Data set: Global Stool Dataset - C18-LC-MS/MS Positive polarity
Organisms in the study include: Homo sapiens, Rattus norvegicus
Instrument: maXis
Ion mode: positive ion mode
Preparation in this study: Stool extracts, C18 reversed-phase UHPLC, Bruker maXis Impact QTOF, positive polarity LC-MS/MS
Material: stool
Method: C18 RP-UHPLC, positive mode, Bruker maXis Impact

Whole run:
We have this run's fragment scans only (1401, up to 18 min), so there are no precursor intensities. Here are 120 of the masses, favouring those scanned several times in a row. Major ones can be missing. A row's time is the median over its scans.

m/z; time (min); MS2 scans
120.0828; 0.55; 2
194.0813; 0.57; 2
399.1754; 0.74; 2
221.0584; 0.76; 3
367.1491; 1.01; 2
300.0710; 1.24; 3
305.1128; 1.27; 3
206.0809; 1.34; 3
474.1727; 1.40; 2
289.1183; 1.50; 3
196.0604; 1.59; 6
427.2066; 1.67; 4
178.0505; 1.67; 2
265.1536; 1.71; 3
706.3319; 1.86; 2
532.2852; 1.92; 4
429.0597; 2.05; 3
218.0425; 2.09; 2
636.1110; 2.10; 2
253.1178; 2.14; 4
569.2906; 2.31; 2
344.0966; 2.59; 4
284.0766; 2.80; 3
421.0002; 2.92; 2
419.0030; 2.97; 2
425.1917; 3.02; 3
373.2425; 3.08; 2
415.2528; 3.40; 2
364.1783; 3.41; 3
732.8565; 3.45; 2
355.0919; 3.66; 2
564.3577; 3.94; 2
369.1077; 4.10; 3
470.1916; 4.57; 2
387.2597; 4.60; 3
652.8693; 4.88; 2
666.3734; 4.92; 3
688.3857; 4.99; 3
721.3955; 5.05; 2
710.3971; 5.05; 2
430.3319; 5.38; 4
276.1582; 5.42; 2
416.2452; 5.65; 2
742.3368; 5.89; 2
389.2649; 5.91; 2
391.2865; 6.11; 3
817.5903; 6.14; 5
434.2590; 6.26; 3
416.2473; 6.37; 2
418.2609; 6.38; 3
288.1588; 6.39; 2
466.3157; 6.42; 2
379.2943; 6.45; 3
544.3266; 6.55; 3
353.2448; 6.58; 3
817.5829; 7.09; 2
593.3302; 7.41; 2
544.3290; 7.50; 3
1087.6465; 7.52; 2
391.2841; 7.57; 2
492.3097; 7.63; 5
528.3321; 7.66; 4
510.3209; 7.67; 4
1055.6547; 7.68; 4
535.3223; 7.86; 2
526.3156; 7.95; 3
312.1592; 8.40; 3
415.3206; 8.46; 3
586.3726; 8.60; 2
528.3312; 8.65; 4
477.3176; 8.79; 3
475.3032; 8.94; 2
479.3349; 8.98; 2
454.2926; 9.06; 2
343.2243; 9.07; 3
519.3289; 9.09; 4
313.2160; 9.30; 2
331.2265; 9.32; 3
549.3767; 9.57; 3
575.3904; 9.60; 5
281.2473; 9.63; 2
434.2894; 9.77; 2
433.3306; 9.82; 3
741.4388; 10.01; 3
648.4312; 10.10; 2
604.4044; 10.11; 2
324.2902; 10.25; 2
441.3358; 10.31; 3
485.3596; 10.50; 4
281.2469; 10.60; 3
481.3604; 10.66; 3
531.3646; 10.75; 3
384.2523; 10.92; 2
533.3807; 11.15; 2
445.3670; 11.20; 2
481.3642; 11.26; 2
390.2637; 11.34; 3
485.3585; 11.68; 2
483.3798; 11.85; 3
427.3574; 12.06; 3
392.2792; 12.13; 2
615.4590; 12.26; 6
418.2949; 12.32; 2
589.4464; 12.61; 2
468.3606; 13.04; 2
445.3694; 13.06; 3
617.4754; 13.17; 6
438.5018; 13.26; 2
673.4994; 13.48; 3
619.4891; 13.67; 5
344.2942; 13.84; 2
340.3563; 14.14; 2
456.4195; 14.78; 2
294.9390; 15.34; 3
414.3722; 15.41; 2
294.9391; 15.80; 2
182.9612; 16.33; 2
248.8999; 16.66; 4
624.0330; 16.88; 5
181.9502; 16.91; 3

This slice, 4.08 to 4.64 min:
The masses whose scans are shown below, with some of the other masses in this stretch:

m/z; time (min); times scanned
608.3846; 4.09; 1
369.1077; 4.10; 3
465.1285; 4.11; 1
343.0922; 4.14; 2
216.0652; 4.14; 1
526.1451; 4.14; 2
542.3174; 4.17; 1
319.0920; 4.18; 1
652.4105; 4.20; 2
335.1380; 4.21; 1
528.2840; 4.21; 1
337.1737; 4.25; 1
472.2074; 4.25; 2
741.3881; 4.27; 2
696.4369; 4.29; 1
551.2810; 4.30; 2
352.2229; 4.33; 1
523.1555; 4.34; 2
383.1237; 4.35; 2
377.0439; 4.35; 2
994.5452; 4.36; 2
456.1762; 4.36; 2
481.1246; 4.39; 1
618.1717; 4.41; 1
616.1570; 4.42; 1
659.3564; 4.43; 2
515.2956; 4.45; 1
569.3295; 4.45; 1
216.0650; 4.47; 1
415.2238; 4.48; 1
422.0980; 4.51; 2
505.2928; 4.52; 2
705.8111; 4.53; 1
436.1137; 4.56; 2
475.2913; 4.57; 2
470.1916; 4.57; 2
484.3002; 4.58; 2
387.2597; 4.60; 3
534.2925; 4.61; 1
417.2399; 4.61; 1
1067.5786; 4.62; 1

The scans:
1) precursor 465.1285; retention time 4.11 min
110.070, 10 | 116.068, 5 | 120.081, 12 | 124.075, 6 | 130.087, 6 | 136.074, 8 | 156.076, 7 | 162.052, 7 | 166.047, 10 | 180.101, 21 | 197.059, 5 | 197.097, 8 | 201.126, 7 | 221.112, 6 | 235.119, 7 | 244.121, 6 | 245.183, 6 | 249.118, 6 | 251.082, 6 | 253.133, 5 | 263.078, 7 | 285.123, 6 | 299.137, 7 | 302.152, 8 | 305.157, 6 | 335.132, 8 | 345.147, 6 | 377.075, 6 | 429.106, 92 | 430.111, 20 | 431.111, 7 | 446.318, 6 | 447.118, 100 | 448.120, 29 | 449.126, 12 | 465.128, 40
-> Neutral losses: H2O to 447.118, 2 H2O to 429.106. Low-mass fragments fit 130.087 C6H12NO2+, 120.081 C8H10N+. Ranked ion formulas (unconfirmed): C22H22N2NaO8+ 0.13.

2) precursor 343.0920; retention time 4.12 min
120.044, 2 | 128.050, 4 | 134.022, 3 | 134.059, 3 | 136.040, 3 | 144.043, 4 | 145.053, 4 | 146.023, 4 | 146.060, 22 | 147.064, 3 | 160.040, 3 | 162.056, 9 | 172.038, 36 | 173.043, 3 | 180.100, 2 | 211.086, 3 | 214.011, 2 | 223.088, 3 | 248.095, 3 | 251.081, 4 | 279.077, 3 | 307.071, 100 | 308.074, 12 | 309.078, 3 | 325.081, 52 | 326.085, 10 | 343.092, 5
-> Ion C17H15N2O6+, likely [M+H]+ of C17H14N2O6; structure open. Confidence 0.93.
Fragment ions: 343.092 = precursor; 325.081 = C17H13N2O5+ (loss of H2O); 307.071 = C17H11N2O4+ (loss of 2 H2O); 172.038 = C10H6NO2+ (loss of C7H9NO4); 162.056 = C9H8NO2+ (loss of C8H7NO4); 146.060 = C9H8NO+ (loss of C8H7NO5); 128.050 = C9H6N+

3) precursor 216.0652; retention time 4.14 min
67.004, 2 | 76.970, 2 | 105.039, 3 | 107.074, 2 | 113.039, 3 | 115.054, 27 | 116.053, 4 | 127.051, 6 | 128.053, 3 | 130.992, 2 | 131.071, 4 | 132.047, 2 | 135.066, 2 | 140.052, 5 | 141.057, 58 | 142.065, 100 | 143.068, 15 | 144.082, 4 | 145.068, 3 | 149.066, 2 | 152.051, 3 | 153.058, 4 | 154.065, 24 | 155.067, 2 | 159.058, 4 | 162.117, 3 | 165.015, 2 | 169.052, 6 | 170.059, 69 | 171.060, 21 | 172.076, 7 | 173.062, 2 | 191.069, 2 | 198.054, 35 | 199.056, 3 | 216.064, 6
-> Tentative composition C12H10NO3+. This spectrum alone may not be enough to confirm it. Confidence 0.58.
Fragment ions: 216.064 = precursor; 198.054 = C12H8NO2+ (loss of H2O); 172.076 = C11H10NO+ (loss of CO2); 170.059 = C11H8NO+ (loss of CH2O2); 154.065 = C11H8N+ (loss of CH2O3); 142.065 = C10H8N+ (loss of C2H2O3); 115.054 = C9H7+ (loss of C3H3NO3)

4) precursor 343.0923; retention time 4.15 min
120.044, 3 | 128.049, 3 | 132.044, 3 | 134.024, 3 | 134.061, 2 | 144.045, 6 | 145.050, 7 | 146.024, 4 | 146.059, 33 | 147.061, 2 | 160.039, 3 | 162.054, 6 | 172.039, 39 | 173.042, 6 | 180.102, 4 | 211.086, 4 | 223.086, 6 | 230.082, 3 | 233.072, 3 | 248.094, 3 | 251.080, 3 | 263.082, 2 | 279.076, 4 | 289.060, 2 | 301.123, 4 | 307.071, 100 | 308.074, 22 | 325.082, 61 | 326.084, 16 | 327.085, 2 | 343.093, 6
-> Ion C17H15N2O6+, likely [M+H]+ of C17H14N2O6; structure open. Confidence 0.92.
Fragment ions: 343.093 = precursor; 325.082 = C17H13N2O5+ (loss of H2O); 307.071 = C17H11N2O4+ (loss of 2 H2O); 279.076 = C16H11N2O3+ (loss of CH2O2 + H2O); 223.086 = C14H11N2O+ (loss of C3H4O5); 172.039 = C10H6NO2+ (loss of C7H9NO4); 162.054 = C9H8NO2+ (loss of C8H7NO4); 146.059 = C9H8NO+ (loss of C8H7NO5); 145.050 = C6H9O4+ (loss of C11H6N2O2); 144.045 = C9H6NO+ (loss of C8H9NO5)

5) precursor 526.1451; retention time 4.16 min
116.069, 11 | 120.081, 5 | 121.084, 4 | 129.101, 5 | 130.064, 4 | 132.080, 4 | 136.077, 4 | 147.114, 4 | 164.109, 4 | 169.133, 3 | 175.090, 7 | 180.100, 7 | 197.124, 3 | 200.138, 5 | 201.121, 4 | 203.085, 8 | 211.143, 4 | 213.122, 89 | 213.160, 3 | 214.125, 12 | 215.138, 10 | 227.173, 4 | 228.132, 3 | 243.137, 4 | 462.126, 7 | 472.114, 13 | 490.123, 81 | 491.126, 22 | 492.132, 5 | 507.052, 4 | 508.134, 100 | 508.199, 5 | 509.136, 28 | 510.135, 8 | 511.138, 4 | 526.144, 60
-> Formula C24H18F3N7O4 ([M+H]+), rings plus double bonds: 18. No structure assigned.
Fragment ions: 526.144 = precursor; 508.134 = C24H17F3N7O3+ (loss of H2O); 490.123 = C24H15F3N7O2+ (loss of 2 H2O); 472.114 = C24H13F3N7O+ (loss of 3 H2O); 462.126 = C23H15F3N7O+ (loss of CH2O2 + H2O); 136.077 = C5H11FNO2+; 130.064 = C9H8N+; 129.101 = C6H13N2O+; 116.069 = C5H10NO2+

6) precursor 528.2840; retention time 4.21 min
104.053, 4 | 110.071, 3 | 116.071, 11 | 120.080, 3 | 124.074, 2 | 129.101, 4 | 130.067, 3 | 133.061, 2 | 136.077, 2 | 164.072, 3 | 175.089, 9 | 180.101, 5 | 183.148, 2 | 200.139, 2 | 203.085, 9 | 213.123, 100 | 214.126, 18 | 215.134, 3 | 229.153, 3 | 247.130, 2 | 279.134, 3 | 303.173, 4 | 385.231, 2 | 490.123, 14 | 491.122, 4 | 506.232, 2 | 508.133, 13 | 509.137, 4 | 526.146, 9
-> Ion C24H42N5O6S+, likely [M+H]+ of C24H41N5O6S; structure open. Confidence 0.91. Class: Polypeptides. A better scan would help confirm this.
Candidates for C24H41N5O6S [M+H]+, with the chance of each: CCC(C)C(NC(=O)C(CCSC)NC(=O)C(C)N)C(=O)N1CCCC1C(=O)N1CCCC1C(=O)O (in silico) 0.06; CSCCC(NC(=O)C(C)N)C(=O)NC(CC(C)C)C(=O)N1CCCC1C(=O)N1CCCC1C(=O)O (in silico) 0.04; not listed 0.90
Fragment ions: 213.123 = C10H17N2O3+; 180.101 = C10H14NO2+; 175.089 = C7H15N2OS+; 116.071 = C5H10NO2+

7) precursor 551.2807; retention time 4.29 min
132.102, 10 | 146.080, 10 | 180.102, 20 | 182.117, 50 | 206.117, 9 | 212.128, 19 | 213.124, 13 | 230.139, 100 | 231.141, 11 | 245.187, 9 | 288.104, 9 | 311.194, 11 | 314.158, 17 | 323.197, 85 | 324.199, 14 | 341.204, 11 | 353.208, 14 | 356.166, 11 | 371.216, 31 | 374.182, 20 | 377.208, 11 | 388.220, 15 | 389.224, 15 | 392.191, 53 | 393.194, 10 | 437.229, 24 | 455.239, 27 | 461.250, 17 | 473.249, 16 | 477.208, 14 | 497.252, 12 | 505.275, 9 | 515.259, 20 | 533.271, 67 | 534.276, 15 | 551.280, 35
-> Neutral losses: H2O to 533.271, 2 H2O to 515.259, C6H10O5 to 389.224, C6H12O6 to 371.216. Ranked ion formulas (unconfirmed): C24H43N2O12+ 0.63. Top candidate: [M+H]+ of C24H42N2O12. If C24H43N2O12+: assigned ions: 533.271 C24H41N2O11+, 515.259 C24H39N2O10+, 505.275 C23H41N2O10+, 497.252 C24H37N2O9+, 477.208 C20H33N2O11+, 473.249 C22H37N2O9+, 461.250 C21H37N2O9+, 455.239 C22H35N2O8+, 437.229 C22H33N2O7+, 392.191 C17H30NO9+, 389.224 C18H33N2O7+, 374.182 C17H28NO8+, 371.216 C18H31N2O6+, 341.204 C17H29N2O5+, 314.158 C15H24NO6+, 311.194 C16H27N2O4+, 245.187 C12H25N2O3+, 230.139 C11H20NO4+, 213.124 C10H17N2O3+, 212.128 C11H18NO3+, 206.117 C12H16NO2+, 182.117 C10H16NO2+, 180.102 C10H14NO2+, 146.080 C6H12NO3+, 132.102 C6H14NO2+.

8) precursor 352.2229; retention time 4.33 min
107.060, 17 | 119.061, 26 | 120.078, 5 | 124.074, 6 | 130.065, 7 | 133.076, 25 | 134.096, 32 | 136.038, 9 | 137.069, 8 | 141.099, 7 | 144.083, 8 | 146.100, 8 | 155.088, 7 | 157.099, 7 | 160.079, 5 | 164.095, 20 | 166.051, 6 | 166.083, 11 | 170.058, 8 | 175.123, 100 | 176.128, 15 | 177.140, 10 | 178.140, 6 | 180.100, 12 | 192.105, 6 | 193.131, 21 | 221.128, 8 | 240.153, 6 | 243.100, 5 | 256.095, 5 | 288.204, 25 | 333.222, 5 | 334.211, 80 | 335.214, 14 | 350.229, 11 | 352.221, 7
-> Level 4: C18H29N3O4 | [M+H]+.
Fragment ions: 352.221 = precursor; 334.211 = C18H28N3O3+ (loss of H2O); 288.204 = C17H26N3O+ (loss of CH2O2 + H2O); 221.128 = C12H17N2O2+ (loss of C6H13NO2); 180.100 = C10H14NO2+ (loss of C8H16N2O2); 177.140 = C11H17N2+ (loss of C7H13NO4); 175.123 = C11H15N2+ (loss of C7H15NO4); 166.083 = C4H12N3O4+ (loss of C14H18); 157.099 = C12H13+ (loss of C6H17N3O4); 137.069 = C7H9N2O+; 136.038 = C7H6NO2+; 134.096 = C9H12N+; 133.076 = C8H9N2+; 130.065 = C9H8N+; 119.061 = C7H7N2+; 107.060 = C6H7N2+

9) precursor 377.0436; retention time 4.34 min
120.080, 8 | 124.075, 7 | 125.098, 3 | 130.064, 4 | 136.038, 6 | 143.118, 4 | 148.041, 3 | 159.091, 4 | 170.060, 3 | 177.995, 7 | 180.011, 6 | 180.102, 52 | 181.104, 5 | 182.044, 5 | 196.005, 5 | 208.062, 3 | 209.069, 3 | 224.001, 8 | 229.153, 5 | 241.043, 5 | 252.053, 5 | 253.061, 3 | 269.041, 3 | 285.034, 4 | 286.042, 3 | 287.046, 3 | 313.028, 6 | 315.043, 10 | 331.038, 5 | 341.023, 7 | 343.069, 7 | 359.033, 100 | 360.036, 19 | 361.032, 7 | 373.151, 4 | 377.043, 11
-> Neutral losses: H2O to 359.033. Low-mass fragments fit 120.080 C8H10N+.

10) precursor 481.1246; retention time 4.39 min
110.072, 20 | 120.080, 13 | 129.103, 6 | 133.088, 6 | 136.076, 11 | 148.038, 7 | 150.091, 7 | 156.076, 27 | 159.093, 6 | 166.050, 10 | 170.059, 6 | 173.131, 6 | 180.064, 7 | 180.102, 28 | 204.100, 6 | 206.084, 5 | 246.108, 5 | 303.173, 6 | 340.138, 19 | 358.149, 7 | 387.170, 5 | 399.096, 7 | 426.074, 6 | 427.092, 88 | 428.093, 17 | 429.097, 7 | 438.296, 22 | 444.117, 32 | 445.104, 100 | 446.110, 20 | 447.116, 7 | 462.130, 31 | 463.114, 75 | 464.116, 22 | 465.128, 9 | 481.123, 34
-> Neutral losses: H2O to 463.114, 2 H2O to 445.104, 3 H2O to 427.092. Low-mass fragments fit 136.076 C8H10NO+. Ranked ion formulas (unconfirmed): C24H21N2O9+ 0.20.

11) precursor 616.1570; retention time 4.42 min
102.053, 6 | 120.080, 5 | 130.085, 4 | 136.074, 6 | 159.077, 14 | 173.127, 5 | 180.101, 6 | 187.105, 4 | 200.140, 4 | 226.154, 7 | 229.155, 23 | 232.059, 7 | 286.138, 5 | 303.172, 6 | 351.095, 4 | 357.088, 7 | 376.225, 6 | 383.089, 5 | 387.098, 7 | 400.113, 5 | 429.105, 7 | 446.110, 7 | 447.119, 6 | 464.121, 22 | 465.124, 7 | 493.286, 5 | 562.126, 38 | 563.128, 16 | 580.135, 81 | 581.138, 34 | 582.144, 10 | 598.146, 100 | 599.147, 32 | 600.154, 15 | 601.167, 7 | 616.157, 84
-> Neutral losses: H2O to 598.146, 2 H2O to 580.135, 3 H2O to 562.126. Ranked ion formulas (unconfirmed): C29H25F3N3O9+ 0.88; C31H26N3O11+ 0.09. Top candidate: [M+H]+ of C29H24F3N3O9. If C29H25F3N3O9+: peaks explained: 598.146 C29H23F3N3O8+, 580.135 C29H21F3N3O7+, 562.126 C27H23F3NO9+, 200.140 C9H18N3O2+, 173.127 C8H17N2O2+, 136.074 C8H10NO+, 130.085 C6H12NO2+, 102.053 C4H8NO2+.

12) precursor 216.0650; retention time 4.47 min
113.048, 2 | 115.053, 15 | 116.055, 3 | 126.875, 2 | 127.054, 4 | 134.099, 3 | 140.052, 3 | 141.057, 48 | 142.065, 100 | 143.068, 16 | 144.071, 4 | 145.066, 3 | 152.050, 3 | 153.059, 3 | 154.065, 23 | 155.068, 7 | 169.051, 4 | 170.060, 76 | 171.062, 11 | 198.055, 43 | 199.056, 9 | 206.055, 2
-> Ion C12H10NO3+, likely [M+H]+ of C12H9NO3; structure open. Confidence 0.89.
Fragment ions: 198.055 = C12H8NO2+ (loss of H2O); 170.060 = C11H8NO+ (loss of CH2O2); 154.065 = C11H8N+ (loss of CH2O3); 142.065 = C10H8N+ (loss of C2H2O3); 115.053 = C9H7+ (loss of C3H3NO3)

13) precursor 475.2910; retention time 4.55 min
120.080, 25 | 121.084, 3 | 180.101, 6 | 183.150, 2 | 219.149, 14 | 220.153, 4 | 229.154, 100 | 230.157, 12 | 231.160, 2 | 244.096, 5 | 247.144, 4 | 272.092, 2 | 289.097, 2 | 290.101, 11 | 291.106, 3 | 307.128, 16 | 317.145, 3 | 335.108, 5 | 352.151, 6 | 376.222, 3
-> Ion C25H39N4O5+, likely [M+H]+ of C25H38N4O5; structure open. Confidence 0.95.
Candidates for C25H38N4O5 [M+H]+, with the chance of each: CCC(C)C(NC(=O)C1CCCN1C(=O)C(Cc1ccccc1)NC(=O)C(N)C(C)C)C(=O)O (in silico) 0.12; CC(C)CC(NC(=O)C1CCCN1C(=O)C(Cc1ccccc1)NC(=O)C(N)C(C)C)C(=O)O (in silico) 0.05; not listed 0.83
Fragment ions: 307.128 = C15H19N2O5+ (loss of C10H20N2); 290.101 = C15H16NO5+ (loss of C10H23N3); 244.096 = C14H14NO3+; 229.154 = C11H21N2O3+; 219.149 = C13H19N2O+; 180.101 = C10H14NO2+; 120.080 = C8H10N+

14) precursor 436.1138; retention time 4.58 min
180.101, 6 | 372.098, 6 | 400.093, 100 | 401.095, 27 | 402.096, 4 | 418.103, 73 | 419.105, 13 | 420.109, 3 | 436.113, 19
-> Level 4: C15H14FN9O6 | [M+H]+.
Fragment ions: 436.113 = precursor; 418.103 = C15H13FN9O5+ (loss of H2O); 400.093 = C15H11FN9O4+ (loss of 2 H2O); 372.098 = C14H11FN9O3+ (loss of CH2O2 + H2O)

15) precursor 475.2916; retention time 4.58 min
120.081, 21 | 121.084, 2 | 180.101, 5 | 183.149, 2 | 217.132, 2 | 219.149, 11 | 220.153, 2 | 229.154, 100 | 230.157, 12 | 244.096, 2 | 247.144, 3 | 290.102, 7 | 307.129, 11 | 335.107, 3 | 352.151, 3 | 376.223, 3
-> Ion C25H39N4O5+, likely [M+H]+ of C25H38N4O5; structure open. Confidence 0.97.
Candidates for C25H38N4O5 [M+H]+, with the chance of each: CCC(C)C(NC(=O)C1CCCN1C(=O)C(Cc1ccccc1)NC(=O)C(N)C(C)C)C(=O)O (in silico) 0.12; CC(C)CC(NC(=O)C1CCCN1C(=O)C(Cc1ccccc1)NC(=O)C(N)C(C)C)C(=O)O (in silico) 0.05; not listed 0.83
Fragment ions: 307.129 = C15H19N2O5+ (loss of C10H20N2); 290.102 = C15H16NO5+ (loss of C10H23N3); 229.154 = C11H21N2O3+; 219.149 = C13H19N2O+; 180.101 = C10H14NO2+; 120.081 = C8H10N+

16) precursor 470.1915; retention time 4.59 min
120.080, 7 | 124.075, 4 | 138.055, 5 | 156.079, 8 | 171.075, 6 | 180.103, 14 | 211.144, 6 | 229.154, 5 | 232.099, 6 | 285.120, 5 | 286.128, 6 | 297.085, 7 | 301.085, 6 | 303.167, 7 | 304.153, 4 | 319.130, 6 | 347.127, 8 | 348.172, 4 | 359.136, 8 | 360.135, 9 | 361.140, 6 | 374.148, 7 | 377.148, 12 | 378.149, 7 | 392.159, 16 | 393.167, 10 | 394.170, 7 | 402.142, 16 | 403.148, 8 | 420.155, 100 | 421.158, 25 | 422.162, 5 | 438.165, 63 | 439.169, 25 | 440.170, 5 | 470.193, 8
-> Reads as metal adduct ion. Confidence 0.52.

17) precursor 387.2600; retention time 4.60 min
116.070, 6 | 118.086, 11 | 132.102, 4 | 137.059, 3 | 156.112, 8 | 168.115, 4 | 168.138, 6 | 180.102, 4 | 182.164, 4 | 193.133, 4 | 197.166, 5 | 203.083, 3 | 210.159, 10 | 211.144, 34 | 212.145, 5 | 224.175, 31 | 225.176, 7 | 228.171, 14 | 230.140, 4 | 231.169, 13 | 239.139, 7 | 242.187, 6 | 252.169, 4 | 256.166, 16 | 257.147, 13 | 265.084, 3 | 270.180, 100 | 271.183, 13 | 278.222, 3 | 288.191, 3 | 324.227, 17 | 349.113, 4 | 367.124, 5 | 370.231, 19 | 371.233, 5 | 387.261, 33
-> Ion C18H35N4O5+, likely [M+H]+ of C18H34N4O5; structure open. Confidence 0.91.
Fragment ions: 387.261 = precursor; 370.231 = C18H32N3O5+ (loss of NH3); 324.227 = C17H30N3O3+ (loss of CH5NO2); 270.180 = C13H24N3O3+ (loss of C5H11NO2); 257.147 = C12H21N2O4+ (loss of C6H14N2O); 256.166 = C12H22N3O3+ (loss of C6H13NO2); 252.169 = C13H22N3O2+ (loss of C5H13NO3); 239.139 = C12H19N2O3+ (loss of C6H16N2O2); 231.169 = C11H23N2O3+ (loss of C7H12N2O2); 224.175 = C12H22N3O+ (loss of C6H13NO4); 211.144 = C11H19N2O2+ (loss of C7H16N2O3); 210.159 = C11H20N3O+ (loss of C7H15NO4); 193.133 = C11H17N2O+ (loss of C7H18N2O4); 182.164 = C10H20N3+; 180.102 = C10H14NO2+; 168.138 = C10H18NO+; 156.112 = C7H14N3O+; 132.102 = C6H14NO2+; 118.086 = C5H12NO2+; 116.070 = C5H10NO2+

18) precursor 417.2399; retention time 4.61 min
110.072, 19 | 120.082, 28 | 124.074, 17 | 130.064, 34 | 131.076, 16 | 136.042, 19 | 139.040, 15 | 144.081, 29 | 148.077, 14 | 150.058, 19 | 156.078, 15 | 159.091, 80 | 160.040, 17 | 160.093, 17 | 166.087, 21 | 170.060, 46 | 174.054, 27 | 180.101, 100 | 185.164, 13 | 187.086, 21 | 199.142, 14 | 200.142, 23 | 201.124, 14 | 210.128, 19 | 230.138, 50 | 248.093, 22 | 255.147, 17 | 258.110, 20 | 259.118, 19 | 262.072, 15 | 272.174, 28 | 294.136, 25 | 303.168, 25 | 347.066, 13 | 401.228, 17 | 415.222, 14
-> Low-mass fragments fit 144.081 C10H10N+.

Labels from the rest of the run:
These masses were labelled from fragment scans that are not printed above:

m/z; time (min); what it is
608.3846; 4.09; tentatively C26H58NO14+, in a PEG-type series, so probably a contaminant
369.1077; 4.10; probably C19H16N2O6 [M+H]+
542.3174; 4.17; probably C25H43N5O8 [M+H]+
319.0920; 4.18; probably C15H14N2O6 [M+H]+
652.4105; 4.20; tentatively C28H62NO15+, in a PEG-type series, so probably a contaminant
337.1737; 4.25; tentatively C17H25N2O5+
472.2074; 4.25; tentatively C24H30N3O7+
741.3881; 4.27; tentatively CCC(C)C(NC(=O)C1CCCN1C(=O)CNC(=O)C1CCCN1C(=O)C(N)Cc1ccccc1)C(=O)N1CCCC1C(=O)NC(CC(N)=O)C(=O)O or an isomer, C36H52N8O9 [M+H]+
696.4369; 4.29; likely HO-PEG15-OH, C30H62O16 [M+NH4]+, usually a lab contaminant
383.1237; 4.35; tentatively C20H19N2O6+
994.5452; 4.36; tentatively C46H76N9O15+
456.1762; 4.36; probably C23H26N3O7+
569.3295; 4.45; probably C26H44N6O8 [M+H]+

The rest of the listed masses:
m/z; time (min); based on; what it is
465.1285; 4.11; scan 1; unknown
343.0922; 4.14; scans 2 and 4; probably C17H14N2O6 [M+H]+
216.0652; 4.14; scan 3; tentatively C12H10NO3+
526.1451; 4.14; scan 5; probably C24H18F3N7O4 [M+H]+
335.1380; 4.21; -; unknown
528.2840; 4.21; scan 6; probably C24H41N5O6S [M+H]+
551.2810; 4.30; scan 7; unknown
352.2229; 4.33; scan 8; probably C18H29N3O4 [M+H]+
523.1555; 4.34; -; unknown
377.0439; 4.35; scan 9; unknown
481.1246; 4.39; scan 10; unknown
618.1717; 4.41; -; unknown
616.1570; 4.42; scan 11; unknown
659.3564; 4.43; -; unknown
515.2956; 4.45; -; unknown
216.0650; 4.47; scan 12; probably C12H9NO3 [M+H]+
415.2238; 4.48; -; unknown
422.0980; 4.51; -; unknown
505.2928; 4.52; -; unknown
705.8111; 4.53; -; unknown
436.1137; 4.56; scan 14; probably C15H14FN9O6 [M+H]+
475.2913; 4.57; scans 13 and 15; probably C25H38N4O5 [M+H]+
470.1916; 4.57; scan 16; probably a metal adduct ion
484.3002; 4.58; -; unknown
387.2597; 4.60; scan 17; probably C18H34N4O5 [M+H]+
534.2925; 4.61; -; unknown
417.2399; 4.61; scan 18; unknown
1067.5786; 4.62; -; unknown